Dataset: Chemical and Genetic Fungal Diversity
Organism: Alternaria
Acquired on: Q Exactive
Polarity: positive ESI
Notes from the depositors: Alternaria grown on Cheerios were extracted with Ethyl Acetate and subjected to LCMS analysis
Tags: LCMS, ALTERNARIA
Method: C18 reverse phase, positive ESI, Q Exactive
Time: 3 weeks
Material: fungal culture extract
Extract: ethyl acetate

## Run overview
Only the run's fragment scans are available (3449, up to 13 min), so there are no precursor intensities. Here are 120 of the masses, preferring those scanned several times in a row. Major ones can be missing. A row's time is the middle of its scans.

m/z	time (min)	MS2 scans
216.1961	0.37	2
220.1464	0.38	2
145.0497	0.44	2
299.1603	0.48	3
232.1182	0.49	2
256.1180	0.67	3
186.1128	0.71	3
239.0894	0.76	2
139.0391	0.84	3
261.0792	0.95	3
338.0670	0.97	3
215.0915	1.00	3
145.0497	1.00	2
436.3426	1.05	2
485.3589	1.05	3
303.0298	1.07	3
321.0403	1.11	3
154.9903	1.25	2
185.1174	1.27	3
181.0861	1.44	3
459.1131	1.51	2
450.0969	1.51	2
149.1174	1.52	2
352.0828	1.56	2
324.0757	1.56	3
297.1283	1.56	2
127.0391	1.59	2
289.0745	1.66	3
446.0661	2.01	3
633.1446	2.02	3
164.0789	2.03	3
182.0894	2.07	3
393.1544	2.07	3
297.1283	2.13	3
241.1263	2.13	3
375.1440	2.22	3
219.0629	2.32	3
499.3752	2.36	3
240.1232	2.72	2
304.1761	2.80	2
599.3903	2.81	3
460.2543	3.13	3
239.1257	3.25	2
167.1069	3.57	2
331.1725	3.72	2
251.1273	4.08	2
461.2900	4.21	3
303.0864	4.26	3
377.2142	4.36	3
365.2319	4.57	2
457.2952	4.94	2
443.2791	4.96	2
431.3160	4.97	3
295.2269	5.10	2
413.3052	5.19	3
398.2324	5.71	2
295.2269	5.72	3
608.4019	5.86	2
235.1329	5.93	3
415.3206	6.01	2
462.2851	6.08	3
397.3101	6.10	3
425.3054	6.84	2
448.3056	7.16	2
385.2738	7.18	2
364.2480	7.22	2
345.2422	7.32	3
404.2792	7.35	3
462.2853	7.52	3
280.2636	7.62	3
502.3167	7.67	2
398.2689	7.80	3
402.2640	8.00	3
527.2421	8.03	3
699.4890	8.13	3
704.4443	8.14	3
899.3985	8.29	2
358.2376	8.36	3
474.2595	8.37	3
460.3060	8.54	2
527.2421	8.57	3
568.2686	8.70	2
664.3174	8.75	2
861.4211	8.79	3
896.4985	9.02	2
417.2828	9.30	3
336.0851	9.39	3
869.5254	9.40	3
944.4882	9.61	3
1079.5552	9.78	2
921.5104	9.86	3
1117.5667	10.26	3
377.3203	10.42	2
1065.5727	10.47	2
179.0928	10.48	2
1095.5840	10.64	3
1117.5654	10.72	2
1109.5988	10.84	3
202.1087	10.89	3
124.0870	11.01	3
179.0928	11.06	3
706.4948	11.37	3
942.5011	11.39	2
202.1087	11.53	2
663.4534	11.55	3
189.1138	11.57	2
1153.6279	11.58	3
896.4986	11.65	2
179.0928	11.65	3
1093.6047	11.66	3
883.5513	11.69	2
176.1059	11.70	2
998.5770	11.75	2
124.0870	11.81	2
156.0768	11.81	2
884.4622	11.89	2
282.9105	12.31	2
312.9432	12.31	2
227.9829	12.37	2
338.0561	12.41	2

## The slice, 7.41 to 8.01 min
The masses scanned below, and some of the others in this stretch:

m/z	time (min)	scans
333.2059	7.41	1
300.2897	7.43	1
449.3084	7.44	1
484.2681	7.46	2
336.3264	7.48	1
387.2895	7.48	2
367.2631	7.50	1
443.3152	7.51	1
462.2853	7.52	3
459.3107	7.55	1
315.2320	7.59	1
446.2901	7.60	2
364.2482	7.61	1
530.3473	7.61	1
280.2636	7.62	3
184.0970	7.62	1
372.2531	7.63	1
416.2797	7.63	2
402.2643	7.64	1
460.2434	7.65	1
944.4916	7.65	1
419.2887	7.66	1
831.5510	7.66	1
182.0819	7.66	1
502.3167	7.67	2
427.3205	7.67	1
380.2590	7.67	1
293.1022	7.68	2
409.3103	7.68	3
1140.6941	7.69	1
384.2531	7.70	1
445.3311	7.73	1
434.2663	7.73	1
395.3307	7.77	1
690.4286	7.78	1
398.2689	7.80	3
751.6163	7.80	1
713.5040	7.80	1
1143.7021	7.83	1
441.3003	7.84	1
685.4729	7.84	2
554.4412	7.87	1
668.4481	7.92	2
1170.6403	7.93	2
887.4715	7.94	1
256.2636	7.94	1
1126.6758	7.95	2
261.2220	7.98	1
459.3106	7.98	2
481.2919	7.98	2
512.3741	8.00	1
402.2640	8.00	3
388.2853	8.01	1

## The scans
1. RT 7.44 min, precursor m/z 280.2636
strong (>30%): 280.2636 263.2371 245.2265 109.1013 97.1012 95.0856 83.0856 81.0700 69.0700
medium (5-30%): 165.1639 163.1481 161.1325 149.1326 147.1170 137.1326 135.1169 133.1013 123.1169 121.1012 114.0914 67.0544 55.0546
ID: Assigned ions: 263.2371 C18H31O+, 245.2265 C18H29+, 109.1013 C8H13+, 95.0856 C7H11+, 83.0856 C6H11+, 81.0700 C6H9+. Ion formula C18H34NO+; adduct and structure open. Likely class: Fatty Acyls.

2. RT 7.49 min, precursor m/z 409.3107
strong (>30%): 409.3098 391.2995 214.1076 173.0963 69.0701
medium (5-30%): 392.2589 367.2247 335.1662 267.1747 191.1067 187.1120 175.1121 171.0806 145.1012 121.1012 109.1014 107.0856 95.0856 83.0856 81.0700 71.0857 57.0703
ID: Fragment formulas: 173.0963 C12H13O+, 69.0701 C5H9+. Ion formula C28H41O2+; adduct and structure open.

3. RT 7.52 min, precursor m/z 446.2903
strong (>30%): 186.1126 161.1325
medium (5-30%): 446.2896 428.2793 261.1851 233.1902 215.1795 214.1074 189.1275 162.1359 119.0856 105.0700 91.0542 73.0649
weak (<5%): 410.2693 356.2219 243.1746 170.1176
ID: Peaks explained: 186.1126 C9H16NO3+, 161.1325 C12H17+, 105.0700 C8H9+. Ion formula C26H40NO5+; adduct and structure open.

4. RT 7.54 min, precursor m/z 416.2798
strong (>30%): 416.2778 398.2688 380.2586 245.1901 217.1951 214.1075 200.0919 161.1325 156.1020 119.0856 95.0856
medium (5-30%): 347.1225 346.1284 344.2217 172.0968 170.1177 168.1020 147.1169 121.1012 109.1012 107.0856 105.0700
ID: Assigned product ions: 398.2688 C25H36NO3+, 214.1075 C10H16NO4+, 200.0919 C9H14NO4+, 156.1020 C8H14NO2+. Ion C25H38NO4+, likely [M+H]+ of C25H37NO4; structure open.
Ranked candidates for C25H37NO4 [M+H]+: CC1CC(C)C2C(C=CC(C3(C)OC3C)C2C(=O)C2=C(O)C(C(C)C)N(C)C2=O)C1 (13%); none of these (87%)

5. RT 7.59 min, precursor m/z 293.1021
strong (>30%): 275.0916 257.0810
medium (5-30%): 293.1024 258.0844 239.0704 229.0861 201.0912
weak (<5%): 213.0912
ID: The precursor loses H2O (water) to 275.0916, H4O2 (two waters) to 257.0810. Putatively Altenuene (C15H16O6, [M+H]+): COc1cc(O)c2c(c1)C1=CC(O)C(O)CC1(C)OC2=O Stereochemistry is not determined.

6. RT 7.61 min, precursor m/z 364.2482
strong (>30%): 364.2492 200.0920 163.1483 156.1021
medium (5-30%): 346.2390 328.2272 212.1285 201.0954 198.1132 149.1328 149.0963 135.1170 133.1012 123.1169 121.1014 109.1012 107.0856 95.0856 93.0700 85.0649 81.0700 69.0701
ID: Ion formula C21H34NO4+; adduct and structure open.

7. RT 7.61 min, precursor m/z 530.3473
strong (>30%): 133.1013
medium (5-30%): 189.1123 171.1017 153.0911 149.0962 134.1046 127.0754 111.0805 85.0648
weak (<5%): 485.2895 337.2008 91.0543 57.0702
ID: Assigned ions: 149.0962 C10H13O+, 133.1013 C10H13+. Ion C31H48NO6+, likely [M+NH4]+ of C31H44O6; structure open.

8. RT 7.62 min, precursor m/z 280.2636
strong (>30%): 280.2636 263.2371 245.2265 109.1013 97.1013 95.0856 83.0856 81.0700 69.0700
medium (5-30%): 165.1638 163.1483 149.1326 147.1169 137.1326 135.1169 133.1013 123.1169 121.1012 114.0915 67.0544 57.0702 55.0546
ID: Mass differences fit NH3 to 263.2371, H2O + NH3 to 245.2265. Fragment formulas: 263.2371 C18H31O+, 245.2265 C18H29+, 95.0856 C7H11+, 81.0700 C6H9+. A weak lead: FA 18:2 amide, C18H33NO, [M+H]+.

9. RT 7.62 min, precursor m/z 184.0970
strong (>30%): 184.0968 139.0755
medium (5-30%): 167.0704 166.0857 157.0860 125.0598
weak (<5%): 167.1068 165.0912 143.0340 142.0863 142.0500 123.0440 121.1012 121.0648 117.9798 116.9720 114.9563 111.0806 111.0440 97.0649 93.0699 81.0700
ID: Assigned product ions: 139.0755 C8H11O2+, 125.0598 C7H9O2+. Ion C9H14NO3+, likely [M+H]+ of C9H13NO3; structure open.
Ranked candidates for C9H13NO3 [M+H]+: 3-Aipta, CC(=O)C1=C(O)C(C(C)C)NC1=O (20%); none of these (80%)

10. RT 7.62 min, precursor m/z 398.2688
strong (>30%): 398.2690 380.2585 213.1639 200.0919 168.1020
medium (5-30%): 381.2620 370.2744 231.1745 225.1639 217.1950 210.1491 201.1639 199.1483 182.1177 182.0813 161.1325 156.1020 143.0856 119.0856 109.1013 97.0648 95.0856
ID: Mass differences fit H2O to 380.2585, CO to 370.2744. Fragments: 380.2585 C25H34NO2+, 225.1639 C17H21+, 213.1639 C16H21+, 168.1020 C9H14NO2+, 156.1020 C8H14NO2+, 143.0856 C11H11+. Ion formula probably C25H36NO3+.

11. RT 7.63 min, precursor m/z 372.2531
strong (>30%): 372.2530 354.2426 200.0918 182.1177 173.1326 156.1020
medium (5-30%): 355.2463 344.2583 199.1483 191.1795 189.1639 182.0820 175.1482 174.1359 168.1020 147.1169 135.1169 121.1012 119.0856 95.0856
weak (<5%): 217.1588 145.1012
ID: Mass differences fit H2O to 354.2426, CO to 344.2583. Ion C23H34NO3+, likely [M+H]+ of C23H33NO3; structure open. A better scan would help confirm this.

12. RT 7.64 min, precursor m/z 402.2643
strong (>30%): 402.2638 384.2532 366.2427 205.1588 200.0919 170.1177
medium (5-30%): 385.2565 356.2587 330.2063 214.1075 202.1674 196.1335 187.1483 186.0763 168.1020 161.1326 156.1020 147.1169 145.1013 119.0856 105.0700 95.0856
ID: Fragments: 384.2532 C24H34NO3+, 170.1177 C9H16NO2+. Ion C24H36NO4+, likely [M+H]+ of C24H35NO4; structure open.
Ranked candidates for C24H35NO4 [M+H]+: CC1=CC2CCCC(C)C2C(C(O)=C2C(=O)C(C(C)C)N(C)C2=O)C1C1OC1C (8%); CC(C)C1C(=O)C(=C(O)C2C3C(C)CCCC3C=CC2C2(C)OC2C)C(=O)N1C (in silico) (3%); none of these (89%)

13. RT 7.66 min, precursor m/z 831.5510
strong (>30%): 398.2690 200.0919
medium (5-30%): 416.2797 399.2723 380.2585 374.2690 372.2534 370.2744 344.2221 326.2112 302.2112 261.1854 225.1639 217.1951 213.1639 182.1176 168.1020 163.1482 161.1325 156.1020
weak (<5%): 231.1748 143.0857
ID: Ion formula C50H75N2O8+; adduct and structure open. Another ion of the same compound would help confirm this.

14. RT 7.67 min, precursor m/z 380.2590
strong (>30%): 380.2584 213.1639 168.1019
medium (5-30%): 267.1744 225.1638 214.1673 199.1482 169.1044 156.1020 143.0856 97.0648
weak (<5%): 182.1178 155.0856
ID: Candidate ion formulas, none certain: C25H34NO2+ 0.85. The first would be C25H33NO2 as [M+H]+. If C25H34NO2+: peaks explained: 213.1639 C16H21+, 168.1019 C9H14NO2+.

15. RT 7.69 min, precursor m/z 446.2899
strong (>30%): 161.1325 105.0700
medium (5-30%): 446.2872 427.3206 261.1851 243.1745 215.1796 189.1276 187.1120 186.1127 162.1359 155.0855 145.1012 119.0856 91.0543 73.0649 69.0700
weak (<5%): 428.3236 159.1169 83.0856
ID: Peaks explained: 261.1851 C17H25O2+, 243.1745 C17H23O+, 189.1276 C13H17O+, 161.1325 C12H17+, 119.0856 C9H11+, 105.0700 C8H9+. Ion formula C26H40NO5+; adduct and structure open.

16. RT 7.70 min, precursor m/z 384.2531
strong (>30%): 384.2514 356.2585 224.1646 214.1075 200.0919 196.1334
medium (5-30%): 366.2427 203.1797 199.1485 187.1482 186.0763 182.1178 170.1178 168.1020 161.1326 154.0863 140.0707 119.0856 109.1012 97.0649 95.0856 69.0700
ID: Elutes with scan 12, and the two masses fit one molecule, C24H35NO4, as [M+H]+ there and [M+H-H2O]+ here. The ion is then C24H34NO3+.

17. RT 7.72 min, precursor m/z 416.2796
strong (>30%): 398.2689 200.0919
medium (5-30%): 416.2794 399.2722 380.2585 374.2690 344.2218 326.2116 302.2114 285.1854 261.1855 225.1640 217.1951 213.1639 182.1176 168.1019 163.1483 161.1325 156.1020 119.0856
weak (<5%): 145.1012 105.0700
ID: Assigned product ions: 398.2689 C25H36NO3+, 200.0919 C9H14NO4+. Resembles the [M+H]+ spectrum of a known compound (CCC(C)c1c(O)c(C(=O)C2C3C(C)CC(C)CC3C=CC2C2(C)OC2C)c(O)n1C, m/z 430.2952); the precursor differs by -CH2. (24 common, 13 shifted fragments) Likely C25H37NO4, observed as [M+H]+. Suggests one CH2 fewer (demethylated form or lower homolog). Treat the relationship as a lead only.

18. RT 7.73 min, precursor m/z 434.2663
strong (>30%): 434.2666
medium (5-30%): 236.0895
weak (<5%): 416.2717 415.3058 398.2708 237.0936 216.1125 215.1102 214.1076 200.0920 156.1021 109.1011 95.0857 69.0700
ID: Ion formula C26H37NNaO3+; adduct and structure open. Another ion of the same compound would help confirm this.

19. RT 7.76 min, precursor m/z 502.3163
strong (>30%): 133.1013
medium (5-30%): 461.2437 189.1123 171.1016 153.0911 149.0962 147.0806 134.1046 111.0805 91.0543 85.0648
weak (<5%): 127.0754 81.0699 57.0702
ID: Fragments: 149.0962 C10H13O+, 133.1013 C10H13+. [M+NH4]+ of C29H40O6; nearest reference CCCc1ccc(C2OC(C(O)CO)C3OC(c4ccc(CCC)cc4)OC(CCC)C3O2)cc1, or a close isomer.

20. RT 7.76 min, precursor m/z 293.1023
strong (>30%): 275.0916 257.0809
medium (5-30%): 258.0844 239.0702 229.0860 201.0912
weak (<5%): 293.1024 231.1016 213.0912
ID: Fragments: 275.0916 C15H15O5+, 257.0809 C15H13O4+, 229.0860 C14H13O3+, 201.0912 C13H13O2+. Putatively Altenuene (C15H16O6, [M+H]+): COc1cc(O)c2c(c1)C1=CC(O)C(O)CC1(C)OC2=O Isomers are not excluded.

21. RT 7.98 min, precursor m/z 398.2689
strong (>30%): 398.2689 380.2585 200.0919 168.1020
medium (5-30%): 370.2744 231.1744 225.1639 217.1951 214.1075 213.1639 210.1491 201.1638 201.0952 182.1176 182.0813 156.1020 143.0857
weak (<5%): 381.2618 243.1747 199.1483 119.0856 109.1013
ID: Mass differences fit H2O to 380.2585, CO to 370.2744. Fragments: 380.2585 C25H34NO2+, 370.2744 C24H36NO2+, 213.1639 C16H21+, 182.1176 C10H16NO2+, 168.1020 C9H14NO2+, 156.1020 C8H14NO2+. Ion formula probably C25H36NO3+.
Ranked candidates: CC1CC(C)C2C(C=CC(C3(C)OC3C)C2C(=O)C2=C(O)C(C(C)C)N(C)C2=O)C1 as [M+H-H2O]+ (14%); CC=C(C)C1C(C)=CC2C=CCC(C)C2C1C(O)=C1C(=O)C(C(C)C)N(C)C1=O as [M+H]+ (in silico) (4%); none of these (82%)

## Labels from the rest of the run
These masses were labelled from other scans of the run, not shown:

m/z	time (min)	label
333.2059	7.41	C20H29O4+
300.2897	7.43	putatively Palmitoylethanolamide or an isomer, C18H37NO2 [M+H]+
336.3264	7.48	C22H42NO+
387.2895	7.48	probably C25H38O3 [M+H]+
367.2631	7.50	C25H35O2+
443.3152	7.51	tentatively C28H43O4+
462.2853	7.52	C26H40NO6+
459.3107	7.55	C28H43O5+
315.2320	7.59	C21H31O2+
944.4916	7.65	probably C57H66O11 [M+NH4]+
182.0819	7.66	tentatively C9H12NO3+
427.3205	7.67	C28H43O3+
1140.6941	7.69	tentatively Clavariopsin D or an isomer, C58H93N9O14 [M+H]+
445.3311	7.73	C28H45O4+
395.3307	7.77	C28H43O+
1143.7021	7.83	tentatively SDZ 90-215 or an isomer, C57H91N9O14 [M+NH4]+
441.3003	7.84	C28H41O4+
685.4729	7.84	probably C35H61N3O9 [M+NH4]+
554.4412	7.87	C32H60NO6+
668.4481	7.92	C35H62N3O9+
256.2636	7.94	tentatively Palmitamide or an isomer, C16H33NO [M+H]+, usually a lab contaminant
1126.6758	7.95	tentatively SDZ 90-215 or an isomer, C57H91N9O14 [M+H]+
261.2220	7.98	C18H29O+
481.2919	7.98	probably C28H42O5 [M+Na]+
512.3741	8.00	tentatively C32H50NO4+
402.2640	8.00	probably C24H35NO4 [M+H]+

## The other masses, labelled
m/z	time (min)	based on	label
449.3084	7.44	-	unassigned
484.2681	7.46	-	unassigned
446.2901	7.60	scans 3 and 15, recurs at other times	C26H40NO5+ (perhaps background, or a peak's tail)
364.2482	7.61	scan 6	C21H34NO4+
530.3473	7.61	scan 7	probably C31H44O6 [M+NH4]+
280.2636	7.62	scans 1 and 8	tentatively FA 18:2 amide, C18H33NO [M+H]+
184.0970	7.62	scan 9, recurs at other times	probably C9H13NO3 [M+H]+ (perhaps background, or a peak's tail)
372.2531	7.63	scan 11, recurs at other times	probably C23H33NO3 [M+H]+ (perhaps background, or a peak's tail)
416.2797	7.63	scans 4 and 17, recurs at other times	probably C25H37NO4 [M+H]+ (perhaps background, or a peak's tail)
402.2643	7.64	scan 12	probably C24H35NO4 [M+H]+
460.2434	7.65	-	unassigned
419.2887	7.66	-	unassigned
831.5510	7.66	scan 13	probably C50H75N2O8+
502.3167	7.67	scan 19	tentatively CCCc1ccc(C2OC(C(O)CO)C3OC(c4ccc(CCC)cc4)OC(CCC)C3O2)cc1 or an isomer, C29H40O6 [M+NH4]+
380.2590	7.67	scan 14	unassigned
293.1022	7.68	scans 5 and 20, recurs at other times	putatively Altenuene, C15H16O6 [M+H]+ (perhaps background, or a peak's tail)
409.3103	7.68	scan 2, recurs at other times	C28H41O2+ (perhaps background, or a peak's tail)
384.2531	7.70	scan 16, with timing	probably [M+H-H2O]+ of the molecule that gives 402.2643 (C24H35NO4)
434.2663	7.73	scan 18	probably C26H37NNaO3+
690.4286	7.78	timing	probably [M+Na]+ of the molecule that gives 685.4729 (C35H61N3O9)
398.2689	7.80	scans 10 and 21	tentatively C25H36NO3+
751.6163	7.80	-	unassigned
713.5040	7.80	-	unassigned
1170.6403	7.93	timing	probably [M+2Na-H]+ of the molecule that gives 1126.6758 (tentatively SDZ 90-215 or an isomer)
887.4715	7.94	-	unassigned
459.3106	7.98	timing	probably [M+H]+ of the molecule that gives 481.2919 (C28H42O5)
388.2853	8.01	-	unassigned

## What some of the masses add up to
- At 7.64 min, 2 masses probably come from one molecule, C24H35NO4: 402.2643 [M+H]+ and 384.2531 [M+H-H2O]+.
- At 7.84 min, 2 masses probably come from one molecule, C35H61N3O9: 685.4729 [M+NH4]+ and 690.4286 [M+Na]+.
- At 7.95 min, 2 masses probably come from one molecule, tentatively SDZ 90-215 or an isomer (C57H91N9O14): 1126.6758 [M+H]+ and 1170.6403 [M+2Na-H]+.
- At 7.98 min, 2 masses probably come from one molecule, C28H42O5: 481.2919 [M+Na]+ and 459.3106 [M+H]+.